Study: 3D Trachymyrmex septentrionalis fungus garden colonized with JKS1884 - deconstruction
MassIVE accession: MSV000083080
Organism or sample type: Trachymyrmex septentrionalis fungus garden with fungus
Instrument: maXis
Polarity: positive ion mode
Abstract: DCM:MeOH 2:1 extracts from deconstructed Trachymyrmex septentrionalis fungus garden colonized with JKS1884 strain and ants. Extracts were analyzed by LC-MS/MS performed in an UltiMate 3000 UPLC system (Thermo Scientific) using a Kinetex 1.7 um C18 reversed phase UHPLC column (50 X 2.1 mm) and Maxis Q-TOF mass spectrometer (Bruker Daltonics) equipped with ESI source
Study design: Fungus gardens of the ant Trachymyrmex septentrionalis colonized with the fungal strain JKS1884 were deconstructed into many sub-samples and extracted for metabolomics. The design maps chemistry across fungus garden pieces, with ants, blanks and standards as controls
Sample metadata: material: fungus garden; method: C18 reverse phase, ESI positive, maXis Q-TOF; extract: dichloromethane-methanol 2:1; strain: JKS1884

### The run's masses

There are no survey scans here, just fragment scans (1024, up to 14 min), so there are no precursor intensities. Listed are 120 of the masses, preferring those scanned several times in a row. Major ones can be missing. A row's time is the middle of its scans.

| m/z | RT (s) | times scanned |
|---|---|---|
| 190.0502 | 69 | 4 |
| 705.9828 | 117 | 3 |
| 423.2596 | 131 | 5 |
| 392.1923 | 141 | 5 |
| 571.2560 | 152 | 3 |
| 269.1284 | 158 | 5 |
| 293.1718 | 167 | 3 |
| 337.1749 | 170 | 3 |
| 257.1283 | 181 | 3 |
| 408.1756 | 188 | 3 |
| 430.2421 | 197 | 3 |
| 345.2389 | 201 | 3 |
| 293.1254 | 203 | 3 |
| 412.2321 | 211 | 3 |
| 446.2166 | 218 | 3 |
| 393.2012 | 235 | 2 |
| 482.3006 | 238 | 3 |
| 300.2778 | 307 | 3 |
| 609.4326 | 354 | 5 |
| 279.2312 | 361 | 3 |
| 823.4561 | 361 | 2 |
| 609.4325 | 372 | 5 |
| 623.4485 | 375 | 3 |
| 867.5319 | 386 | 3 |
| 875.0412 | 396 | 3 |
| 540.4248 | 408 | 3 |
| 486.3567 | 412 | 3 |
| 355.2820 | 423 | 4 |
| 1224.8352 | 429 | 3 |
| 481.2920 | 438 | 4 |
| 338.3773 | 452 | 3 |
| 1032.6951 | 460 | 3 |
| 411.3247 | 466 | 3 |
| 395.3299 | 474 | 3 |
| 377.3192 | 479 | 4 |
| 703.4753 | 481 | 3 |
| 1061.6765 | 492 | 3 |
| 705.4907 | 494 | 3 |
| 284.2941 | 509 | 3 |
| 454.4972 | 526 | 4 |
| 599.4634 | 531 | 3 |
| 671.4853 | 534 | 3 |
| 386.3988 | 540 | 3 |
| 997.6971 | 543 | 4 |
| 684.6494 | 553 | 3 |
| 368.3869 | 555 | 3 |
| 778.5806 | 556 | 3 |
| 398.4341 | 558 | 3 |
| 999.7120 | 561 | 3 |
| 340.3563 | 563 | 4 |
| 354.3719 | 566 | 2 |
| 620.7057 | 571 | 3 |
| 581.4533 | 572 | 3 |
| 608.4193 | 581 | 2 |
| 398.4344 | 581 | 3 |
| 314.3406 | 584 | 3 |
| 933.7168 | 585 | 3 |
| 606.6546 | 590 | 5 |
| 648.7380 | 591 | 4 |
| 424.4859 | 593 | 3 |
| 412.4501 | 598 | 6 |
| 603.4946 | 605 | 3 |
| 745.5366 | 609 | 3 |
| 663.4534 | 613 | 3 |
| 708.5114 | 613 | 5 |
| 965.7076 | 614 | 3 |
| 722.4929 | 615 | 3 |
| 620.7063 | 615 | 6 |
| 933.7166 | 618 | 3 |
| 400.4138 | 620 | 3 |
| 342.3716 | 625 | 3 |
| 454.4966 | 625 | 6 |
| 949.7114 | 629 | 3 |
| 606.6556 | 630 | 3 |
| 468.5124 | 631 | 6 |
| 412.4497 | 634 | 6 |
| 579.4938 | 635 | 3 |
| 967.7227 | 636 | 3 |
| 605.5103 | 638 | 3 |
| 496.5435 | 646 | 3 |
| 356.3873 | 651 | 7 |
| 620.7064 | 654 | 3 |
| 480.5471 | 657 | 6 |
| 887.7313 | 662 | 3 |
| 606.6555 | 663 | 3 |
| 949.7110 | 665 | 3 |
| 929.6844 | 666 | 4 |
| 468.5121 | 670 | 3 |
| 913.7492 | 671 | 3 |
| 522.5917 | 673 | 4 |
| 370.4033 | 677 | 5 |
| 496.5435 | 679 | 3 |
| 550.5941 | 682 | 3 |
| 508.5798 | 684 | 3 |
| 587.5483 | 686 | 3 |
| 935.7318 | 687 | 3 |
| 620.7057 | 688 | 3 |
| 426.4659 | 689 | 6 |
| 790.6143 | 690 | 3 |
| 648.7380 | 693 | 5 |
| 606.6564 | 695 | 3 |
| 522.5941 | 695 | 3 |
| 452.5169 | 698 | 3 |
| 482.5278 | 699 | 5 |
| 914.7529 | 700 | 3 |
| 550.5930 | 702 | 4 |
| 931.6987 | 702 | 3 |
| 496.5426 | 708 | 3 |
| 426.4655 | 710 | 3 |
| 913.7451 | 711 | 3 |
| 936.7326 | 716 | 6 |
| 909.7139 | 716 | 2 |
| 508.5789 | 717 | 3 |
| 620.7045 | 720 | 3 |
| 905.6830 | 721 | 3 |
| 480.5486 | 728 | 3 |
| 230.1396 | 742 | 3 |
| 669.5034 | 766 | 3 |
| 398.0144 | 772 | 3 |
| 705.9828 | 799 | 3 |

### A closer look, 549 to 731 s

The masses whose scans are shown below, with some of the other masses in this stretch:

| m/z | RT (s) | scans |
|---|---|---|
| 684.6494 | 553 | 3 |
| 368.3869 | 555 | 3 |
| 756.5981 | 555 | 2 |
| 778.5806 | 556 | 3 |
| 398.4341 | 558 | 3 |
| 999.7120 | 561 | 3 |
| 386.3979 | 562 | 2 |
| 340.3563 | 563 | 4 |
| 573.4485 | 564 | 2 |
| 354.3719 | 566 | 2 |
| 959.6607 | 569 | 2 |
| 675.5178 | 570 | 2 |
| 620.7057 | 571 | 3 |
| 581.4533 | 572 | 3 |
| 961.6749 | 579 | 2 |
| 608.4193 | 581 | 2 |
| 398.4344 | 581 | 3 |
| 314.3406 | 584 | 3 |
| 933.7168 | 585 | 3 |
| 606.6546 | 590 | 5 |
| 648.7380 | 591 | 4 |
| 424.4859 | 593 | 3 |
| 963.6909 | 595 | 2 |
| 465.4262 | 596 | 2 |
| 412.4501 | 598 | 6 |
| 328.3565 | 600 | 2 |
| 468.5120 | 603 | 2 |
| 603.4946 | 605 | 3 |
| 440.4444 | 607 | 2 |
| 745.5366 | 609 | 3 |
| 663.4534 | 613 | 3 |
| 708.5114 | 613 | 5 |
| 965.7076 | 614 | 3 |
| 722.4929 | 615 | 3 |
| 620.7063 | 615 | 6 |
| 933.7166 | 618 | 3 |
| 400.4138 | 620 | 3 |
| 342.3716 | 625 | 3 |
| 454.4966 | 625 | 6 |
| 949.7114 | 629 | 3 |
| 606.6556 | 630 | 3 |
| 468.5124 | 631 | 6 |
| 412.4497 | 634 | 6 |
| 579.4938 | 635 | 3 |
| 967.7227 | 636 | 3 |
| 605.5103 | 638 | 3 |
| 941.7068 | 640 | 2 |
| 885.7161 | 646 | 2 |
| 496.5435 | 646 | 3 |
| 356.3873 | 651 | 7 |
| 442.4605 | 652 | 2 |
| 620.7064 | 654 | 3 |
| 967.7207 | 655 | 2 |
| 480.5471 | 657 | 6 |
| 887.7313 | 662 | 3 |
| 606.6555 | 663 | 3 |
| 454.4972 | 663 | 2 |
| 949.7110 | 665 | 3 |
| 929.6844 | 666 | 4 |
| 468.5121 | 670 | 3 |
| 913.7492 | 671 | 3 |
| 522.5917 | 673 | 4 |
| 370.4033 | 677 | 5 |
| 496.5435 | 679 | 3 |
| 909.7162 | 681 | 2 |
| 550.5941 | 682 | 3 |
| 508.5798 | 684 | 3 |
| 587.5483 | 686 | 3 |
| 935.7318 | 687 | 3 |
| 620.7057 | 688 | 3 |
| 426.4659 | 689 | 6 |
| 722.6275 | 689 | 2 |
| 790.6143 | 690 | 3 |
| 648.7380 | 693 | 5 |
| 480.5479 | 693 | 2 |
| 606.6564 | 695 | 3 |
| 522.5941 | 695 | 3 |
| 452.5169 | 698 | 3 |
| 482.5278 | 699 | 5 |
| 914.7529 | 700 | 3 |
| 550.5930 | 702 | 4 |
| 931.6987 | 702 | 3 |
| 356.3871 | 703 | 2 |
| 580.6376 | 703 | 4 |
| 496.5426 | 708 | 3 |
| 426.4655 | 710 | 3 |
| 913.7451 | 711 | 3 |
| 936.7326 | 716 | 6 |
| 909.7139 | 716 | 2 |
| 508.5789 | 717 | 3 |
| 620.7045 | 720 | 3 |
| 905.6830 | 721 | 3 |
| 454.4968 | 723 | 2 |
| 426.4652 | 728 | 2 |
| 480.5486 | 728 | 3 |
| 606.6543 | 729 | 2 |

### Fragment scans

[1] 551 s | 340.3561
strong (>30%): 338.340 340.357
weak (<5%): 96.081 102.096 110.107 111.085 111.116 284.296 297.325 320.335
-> Tentative composition C22H46NO+. A better scan would help confirm this.

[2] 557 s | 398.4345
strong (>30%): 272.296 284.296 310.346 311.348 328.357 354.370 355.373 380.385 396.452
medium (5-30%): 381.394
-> Tentative composition C26H56NO+. A better scan would help confirm this.

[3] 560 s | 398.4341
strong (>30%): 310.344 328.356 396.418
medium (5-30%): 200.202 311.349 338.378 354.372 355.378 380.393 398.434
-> Tentative composition C26H56NO+. A better scan would help confirm this.

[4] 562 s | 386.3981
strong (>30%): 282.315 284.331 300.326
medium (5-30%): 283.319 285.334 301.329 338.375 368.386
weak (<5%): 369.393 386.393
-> Ion C24H52NO2+, likely [M+H]+ of C24H51NO2; structure open.
Assigned peaks: 300.326 = C19H42NO+ (loss of C5H10O) | 284.331 = C19H42N+ | 282.315 = C19H40N+

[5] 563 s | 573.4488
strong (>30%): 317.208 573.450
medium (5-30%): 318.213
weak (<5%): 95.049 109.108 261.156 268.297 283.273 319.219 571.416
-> Tentative composition C36H61O5+. A better scan would help confirm this.

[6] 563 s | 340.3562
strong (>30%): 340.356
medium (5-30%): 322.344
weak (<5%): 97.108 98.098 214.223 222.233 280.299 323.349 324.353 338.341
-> Tentative composition C22H46NO+.

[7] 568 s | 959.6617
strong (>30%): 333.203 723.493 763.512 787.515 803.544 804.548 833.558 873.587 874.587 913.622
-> Mass differences fit C2H6O to 913.622. Formula: undetermined. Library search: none.

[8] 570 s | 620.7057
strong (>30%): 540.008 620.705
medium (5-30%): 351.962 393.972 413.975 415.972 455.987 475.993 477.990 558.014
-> Reads as inorganic or metal-containing ion.

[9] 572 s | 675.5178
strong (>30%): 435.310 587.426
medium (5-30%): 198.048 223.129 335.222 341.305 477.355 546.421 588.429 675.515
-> Tentative formulas, best first: C36H71N2O9+ 0.30. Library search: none.

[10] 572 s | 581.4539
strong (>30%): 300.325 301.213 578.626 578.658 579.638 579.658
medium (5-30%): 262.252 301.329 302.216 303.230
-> Tentative composition C36H62NaO4+. Some main peaks are unassigned, so the spectrum may be mixed.

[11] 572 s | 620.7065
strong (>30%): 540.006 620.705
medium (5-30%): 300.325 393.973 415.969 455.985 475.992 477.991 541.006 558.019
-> Reads as inorganic or metal-containing ion.

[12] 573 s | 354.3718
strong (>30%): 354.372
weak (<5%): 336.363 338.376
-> Composition C23H48NO+; not identified further. A better scan would help confirm this.
Assigned peaks: 354.372 = C23H48NO+ precursor | 336.363 = C23H46N+ (loss of H2O)
Chance of each structure for C23H47NO [M+H]+: 1-(dimethylamino)henicos-12-en-2-ol, CCCCCCCCC=CCCCCCCCCCC(O)CN(C)C (0.14) | other (0.86)

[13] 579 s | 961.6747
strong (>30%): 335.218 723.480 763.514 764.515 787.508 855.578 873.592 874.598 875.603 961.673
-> Formula: undetermined. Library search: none.

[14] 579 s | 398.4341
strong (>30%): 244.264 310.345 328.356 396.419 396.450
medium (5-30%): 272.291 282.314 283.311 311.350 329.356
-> Tentative composition C26H56NO+. A better scan would help confirm this.

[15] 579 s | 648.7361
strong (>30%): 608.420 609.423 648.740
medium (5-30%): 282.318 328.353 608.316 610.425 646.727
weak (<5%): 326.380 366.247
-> Tentative composition C45H94N+. A better scan would help confirm this. Some main peaks are unassigned, so the spectrum may be mixed.

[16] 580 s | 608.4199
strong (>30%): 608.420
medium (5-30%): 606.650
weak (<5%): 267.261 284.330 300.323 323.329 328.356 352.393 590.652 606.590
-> Tentative composition C36H60NNaO3P+. This ion alone may not settle the call.

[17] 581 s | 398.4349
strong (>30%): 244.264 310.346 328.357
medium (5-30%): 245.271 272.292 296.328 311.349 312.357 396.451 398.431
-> Tentative composition C26H56NO+. A better scan would help confirm this.
Assigned peaks: 328.357 = C21H46NO+ (loss of C5H10) | 310.346 = C21H44N+ (loss of C5H12O) | 244.264 = C15H34NO+

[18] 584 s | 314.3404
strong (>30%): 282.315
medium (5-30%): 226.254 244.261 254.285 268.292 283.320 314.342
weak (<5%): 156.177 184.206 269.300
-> Mass differences fit CH4O to 282.315. Tentative formulas, best first: C20H44NO+ 0.60. Top candidate: [M+H]+ of C20H43NO. Under C20H44NO+: assigned product ions: 282.315 C19H40N+, 254.285 C17H36N+, 226.254 C15H32N+. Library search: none.

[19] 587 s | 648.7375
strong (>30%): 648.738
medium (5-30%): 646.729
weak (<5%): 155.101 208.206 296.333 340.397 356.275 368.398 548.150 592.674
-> Tentative composition C45H94N+.

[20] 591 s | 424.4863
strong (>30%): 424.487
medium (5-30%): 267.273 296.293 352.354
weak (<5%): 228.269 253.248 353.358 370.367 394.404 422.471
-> Tentative composition C29H62N+.

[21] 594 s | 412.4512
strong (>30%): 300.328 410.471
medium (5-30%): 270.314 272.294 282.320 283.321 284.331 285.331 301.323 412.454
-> Tentative composition C27H58NO+. A better scan would help confirm this. Some main peaks are unassigned, so the spectrum may be mixed.

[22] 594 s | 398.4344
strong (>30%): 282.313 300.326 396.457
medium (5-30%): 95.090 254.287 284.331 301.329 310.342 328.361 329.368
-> Tentative composition C26H56NO+.

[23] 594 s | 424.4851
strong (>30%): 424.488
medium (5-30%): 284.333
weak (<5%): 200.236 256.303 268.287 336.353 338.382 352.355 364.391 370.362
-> Tentative composition C29H62N+. A better scan would help confirm this.

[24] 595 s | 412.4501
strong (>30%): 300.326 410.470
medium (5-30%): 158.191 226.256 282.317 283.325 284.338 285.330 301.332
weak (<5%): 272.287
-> Tentative composition C27H58NO+.

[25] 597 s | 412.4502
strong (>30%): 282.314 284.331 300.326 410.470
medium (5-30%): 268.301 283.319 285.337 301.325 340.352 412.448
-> Composition C27H58NO+; not identified further. A better scan would help confirm this.

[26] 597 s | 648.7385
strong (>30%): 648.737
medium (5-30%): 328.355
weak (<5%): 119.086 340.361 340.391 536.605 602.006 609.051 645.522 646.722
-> Tentative composition C45H94N+. A better scan would help confirm this.

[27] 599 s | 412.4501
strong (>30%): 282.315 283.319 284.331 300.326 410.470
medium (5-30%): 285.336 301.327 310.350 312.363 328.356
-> Ion C27H58NO+, likely [M]+ of C27H58NO; structure open. Likely class: Organonitrogen compounds. A better scan would help confirm this.
Assigned peaks: 328.356 = C21H46NO+ (loss of C6H12) | 312.363 = C21H46N+ | 300.326 = C19H42NO+ | 284.331 = C19H42N+ | 282.315 = C19H40N+

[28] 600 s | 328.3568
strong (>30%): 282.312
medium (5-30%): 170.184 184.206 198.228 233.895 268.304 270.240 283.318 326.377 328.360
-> Composition C21H46NO+; not identified further. A better scan would help confirm this. Some main peaks are unassigned, so the spectrum may be mixed.

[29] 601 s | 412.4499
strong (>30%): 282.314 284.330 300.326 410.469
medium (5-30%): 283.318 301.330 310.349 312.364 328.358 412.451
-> Ion C27H58NO+, likely [M]+ of C27H58NO; structure open. Likely class: Organonitrogen compounds. A better scan would help confirm this.
Assigned peaks: 412.451 = C27H58NO+ precursor | 328.358 = C21H46NO+ (loss of C6H12) | 312.364 = C21H46N+ | 310.349 = C21H44N+ | 300.326 = C19H42NO+ | 282.314 = C19H40N+

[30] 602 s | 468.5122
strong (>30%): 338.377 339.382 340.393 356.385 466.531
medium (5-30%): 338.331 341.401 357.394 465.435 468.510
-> Tentative composition C31H66NO+.

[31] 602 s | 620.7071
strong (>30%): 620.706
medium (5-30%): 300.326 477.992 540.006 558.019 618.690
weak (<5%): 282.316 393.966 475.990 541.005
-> Reads as inorganic or metal-containing ion. A better scan would help confirm this.

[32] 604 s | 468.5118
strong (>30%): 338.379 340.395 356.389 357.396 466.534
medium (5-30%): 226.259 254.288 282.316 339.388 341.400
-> Tentative composition C31H66NO+.
Assigned peaks: 356.389 = C23H50NO+ | 340.395 = C23H50N+ | 338.379 = C23H48N+ | 282.316 = C19H40N+

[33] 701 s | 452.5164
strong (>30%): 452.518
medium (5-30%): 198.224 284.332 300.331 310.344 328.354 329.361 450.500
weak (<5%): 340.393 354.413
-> Tentative composition C31H66N+. A better scan would help confirm this.

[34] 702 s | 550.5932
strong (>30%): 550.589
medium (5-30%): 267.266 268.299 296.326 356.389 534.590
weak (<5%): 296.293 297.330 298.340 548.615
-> Tentative composition C37H76NO+. A better scan would help confirm this.

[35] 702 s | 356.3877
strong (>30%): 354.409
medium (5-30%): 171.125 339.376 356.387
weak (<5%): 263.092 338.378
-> Tentative composition C23H50NO+. A better scan would help confirm this. Some main peaks are unassigned, so the spectrum may be mixed.

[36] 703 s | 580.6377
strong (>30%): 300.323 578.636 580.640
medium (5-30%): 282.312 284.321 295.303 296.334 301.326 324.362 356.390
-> Tentative composition C39H82NO+. A better scan would help confirm this.

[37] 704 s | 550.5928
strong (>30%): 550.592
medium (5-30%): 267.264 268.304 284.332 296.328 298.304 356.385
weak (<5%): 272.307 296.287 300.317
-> Tentative composition C37H76NO+. A better scan would help confirm this.

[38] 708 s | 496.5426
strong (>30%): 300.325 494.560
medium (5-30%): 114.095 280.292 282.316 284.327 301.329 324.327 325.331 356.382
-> Composition C33H70NO+; not identified further. A better scan would help confirm this.
Assigned peaks: 300.325 = C19H42NO+ | 282.316 = C19H40N+

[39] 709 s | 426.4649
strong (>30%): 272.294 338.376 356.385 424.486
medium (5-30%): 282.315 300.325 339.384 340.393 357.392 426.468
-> Composition C28H60NO+; not identified further. A better scan would help confirm this.

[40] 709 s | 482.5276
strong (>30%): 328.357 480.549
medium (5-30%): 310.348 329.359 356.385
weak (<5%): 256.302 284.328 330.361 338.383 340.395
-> Composition C32H68NO+; not identified further. A better scan would help confirm this.
Assigned peaks: 328.357 = C21H46NO+ | 310.348 = C21H44N+

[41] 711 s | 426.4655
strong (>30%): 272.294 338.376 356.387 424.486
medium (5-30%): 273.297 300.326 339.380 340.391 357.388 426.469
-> Composition C28H60NO+; not identified further. A better scan would help confirm this.

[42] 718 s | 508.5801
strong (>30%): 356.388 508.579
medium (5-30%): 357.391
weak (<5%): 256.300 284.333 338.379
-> Tentative composition C35H74N+. A better scan would help confirm this.

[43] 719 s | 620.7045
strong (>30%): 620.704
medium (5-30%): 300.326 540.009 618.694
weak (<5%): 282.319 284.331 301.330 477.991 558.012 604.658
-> Reads as inorganic or metal-containing ion. A better scan would help confirm this.

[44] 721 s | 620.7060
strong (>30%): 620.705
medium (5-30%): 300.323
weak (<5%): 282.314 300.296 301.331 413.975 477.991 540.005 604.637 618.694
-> Reads as inorganic or metal-containing ion. A better scan would help confirm this.

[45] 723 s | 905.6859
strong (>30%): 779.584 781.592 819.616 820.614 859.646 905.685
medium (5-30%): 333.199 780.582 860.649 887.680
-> Mass differences fit H2O to 887.680, C2H6O to 859.646. Formula: undetermined. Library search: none.

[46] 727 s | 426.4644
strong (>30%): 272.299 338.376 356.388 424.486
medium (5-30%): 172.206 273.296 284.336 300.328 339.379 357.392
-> Tentative composition C28H60NO+. A better scan would help confirm this.

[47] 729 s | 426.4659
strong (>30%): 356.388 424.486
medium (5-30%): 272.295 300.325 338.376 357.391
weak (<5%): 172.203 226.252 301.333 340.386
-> Composition C28H60NO+; not identified further. A better scan would help confirm this.

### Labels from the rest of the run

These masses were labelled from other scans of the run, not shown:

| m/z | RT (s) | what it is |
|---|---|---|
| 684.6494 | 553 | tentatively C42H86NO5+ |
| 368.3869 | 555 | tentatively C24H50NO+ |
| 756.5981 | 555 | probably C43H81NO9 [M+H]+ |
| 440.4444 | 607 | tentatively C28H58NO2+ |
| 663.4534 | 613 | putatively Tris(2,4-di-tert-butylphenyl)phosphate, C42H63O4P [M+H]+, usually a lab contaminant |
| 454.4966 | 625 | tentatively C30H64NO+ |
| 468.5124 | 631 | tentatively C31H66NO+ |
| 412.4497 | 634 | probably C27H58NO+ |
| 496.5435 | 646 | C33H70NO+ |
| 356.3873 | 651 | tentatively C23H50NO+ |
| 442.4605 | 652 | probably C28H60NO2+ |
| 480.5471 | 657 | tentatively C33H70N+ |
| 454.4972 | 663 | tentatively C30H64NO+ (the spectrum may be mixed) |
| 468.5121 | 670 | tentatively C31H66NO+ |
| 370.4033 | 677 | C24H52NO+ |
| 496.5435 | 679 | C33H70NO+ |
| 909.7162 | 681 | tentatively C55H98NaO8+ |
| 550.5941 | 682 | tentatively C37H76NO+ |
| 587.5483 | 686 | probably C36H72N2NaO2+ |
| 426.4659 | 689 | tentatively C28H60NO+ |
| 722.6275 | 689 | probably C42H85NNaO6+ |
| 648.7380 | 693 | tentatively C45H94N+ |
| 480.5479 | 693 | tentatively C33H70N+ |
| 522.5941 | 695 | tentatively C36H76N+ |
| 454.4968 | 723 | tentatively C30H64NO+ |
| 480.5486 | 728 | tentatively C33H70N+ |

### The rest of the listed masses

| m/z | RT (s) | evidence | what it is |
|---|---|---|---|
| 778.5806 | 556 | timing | probably [M+Na]+ of the molecule that gives 756.5981 (C43H81NO9) |
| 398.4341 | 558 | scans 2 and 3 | tentatively C26H56NO+ |
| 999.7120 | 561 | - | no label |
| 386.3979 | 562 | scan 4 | probably C24H51NO2 [M+H]+ |
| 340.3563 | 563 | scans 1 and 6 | tentatively C22H46NO+ |
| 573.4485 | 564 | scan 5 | tentatively C36H61O5+ |
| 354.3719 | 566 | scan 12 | probably C23H48NO+ |
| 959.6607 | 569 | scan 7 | no label |
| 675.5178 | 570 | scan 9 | no label |
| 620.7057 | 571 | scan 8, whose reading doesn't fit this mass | no label |
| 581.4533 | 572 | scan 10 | tentatively C36H62NaO4+ (the spectrum may be mixed) |
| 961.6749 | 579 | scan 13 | no label |
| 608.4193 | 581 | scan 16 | tentatively C36H60NNaO3P+ |
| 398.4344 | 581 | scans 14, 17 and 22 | tentatively C26H56NO+ |
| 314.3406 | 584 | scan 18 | no label |
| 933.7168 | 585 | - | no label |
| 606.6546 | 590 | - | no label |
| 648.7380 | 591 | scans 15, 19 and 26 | tentatively C45H94N+ (the spectrum may be mixed) |
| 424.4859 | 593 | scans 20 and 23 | tentatively C29H62N+ |
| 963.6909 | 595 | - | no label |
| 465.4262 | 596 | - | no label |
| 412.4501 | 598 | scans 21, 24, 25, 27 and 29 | probably C27H58NO [M]+ |
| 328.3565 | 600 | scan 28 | probably C21H46NO+ (the spectrum may be mixed) |
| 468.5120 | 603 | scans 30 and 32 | tentatively C31H66NO+ |
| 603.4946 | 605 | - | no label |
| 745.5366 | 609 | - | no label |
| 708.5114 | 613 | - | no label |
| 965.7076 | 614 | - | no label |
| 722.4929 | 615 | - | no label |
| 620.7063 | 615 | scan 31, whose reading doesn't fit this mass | no label |
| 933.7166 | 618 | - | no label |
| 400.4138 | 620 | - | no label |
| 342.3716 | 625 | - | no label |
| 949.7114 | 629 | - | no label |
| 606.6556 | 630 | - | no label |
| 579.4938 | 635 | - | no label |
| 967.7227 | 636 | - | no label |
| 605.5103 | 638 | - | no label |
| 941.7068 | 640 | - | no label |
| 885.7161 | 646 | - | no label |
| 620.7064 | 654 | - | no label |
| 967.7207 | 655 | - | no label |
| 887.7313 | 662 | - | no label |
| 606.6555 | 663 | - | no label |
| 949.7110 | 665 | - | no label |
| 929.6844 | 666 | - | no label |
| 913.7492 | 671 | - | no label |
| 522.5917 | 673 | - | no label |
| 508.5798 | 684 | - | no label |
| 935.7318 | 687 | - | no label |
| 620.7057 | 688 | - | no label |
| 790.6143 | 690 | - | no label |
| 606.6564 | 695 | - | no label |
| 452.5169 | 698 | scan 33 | tentatively C31H66N+ |
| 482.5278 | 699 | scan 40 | probably C32H68NO+ |
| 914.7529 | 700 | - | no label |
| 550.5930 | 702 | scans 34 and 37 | tentatively C37H76NO+ |
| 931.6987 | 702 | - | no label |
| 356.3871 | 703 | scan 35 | tentatively C23H50NO+ (the spectrum may be mixed) |
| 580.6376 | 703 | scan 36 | tentatively C39H82NO+ |
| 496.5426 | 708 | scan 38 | probably C33H70NO+ |
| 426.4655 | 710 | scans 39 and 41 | probably C28H60NO+ |
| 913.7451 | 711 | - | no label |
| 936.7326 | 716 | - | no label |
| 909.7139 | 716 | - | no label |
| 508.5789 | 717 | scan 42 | tentatively C35H74N+ |
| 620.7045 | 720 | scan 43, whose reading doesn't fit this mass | no label |
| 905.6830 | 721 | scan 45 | no label |
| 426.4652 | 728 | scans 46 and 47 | tentatively C28H60NO+ |
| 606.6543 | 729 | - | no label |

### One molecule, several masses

- At 555 s, 2 masses probably come from one molecule, C43H81NO9: 756.5981 [M+H]+ and 778.5806 [M+Na]+.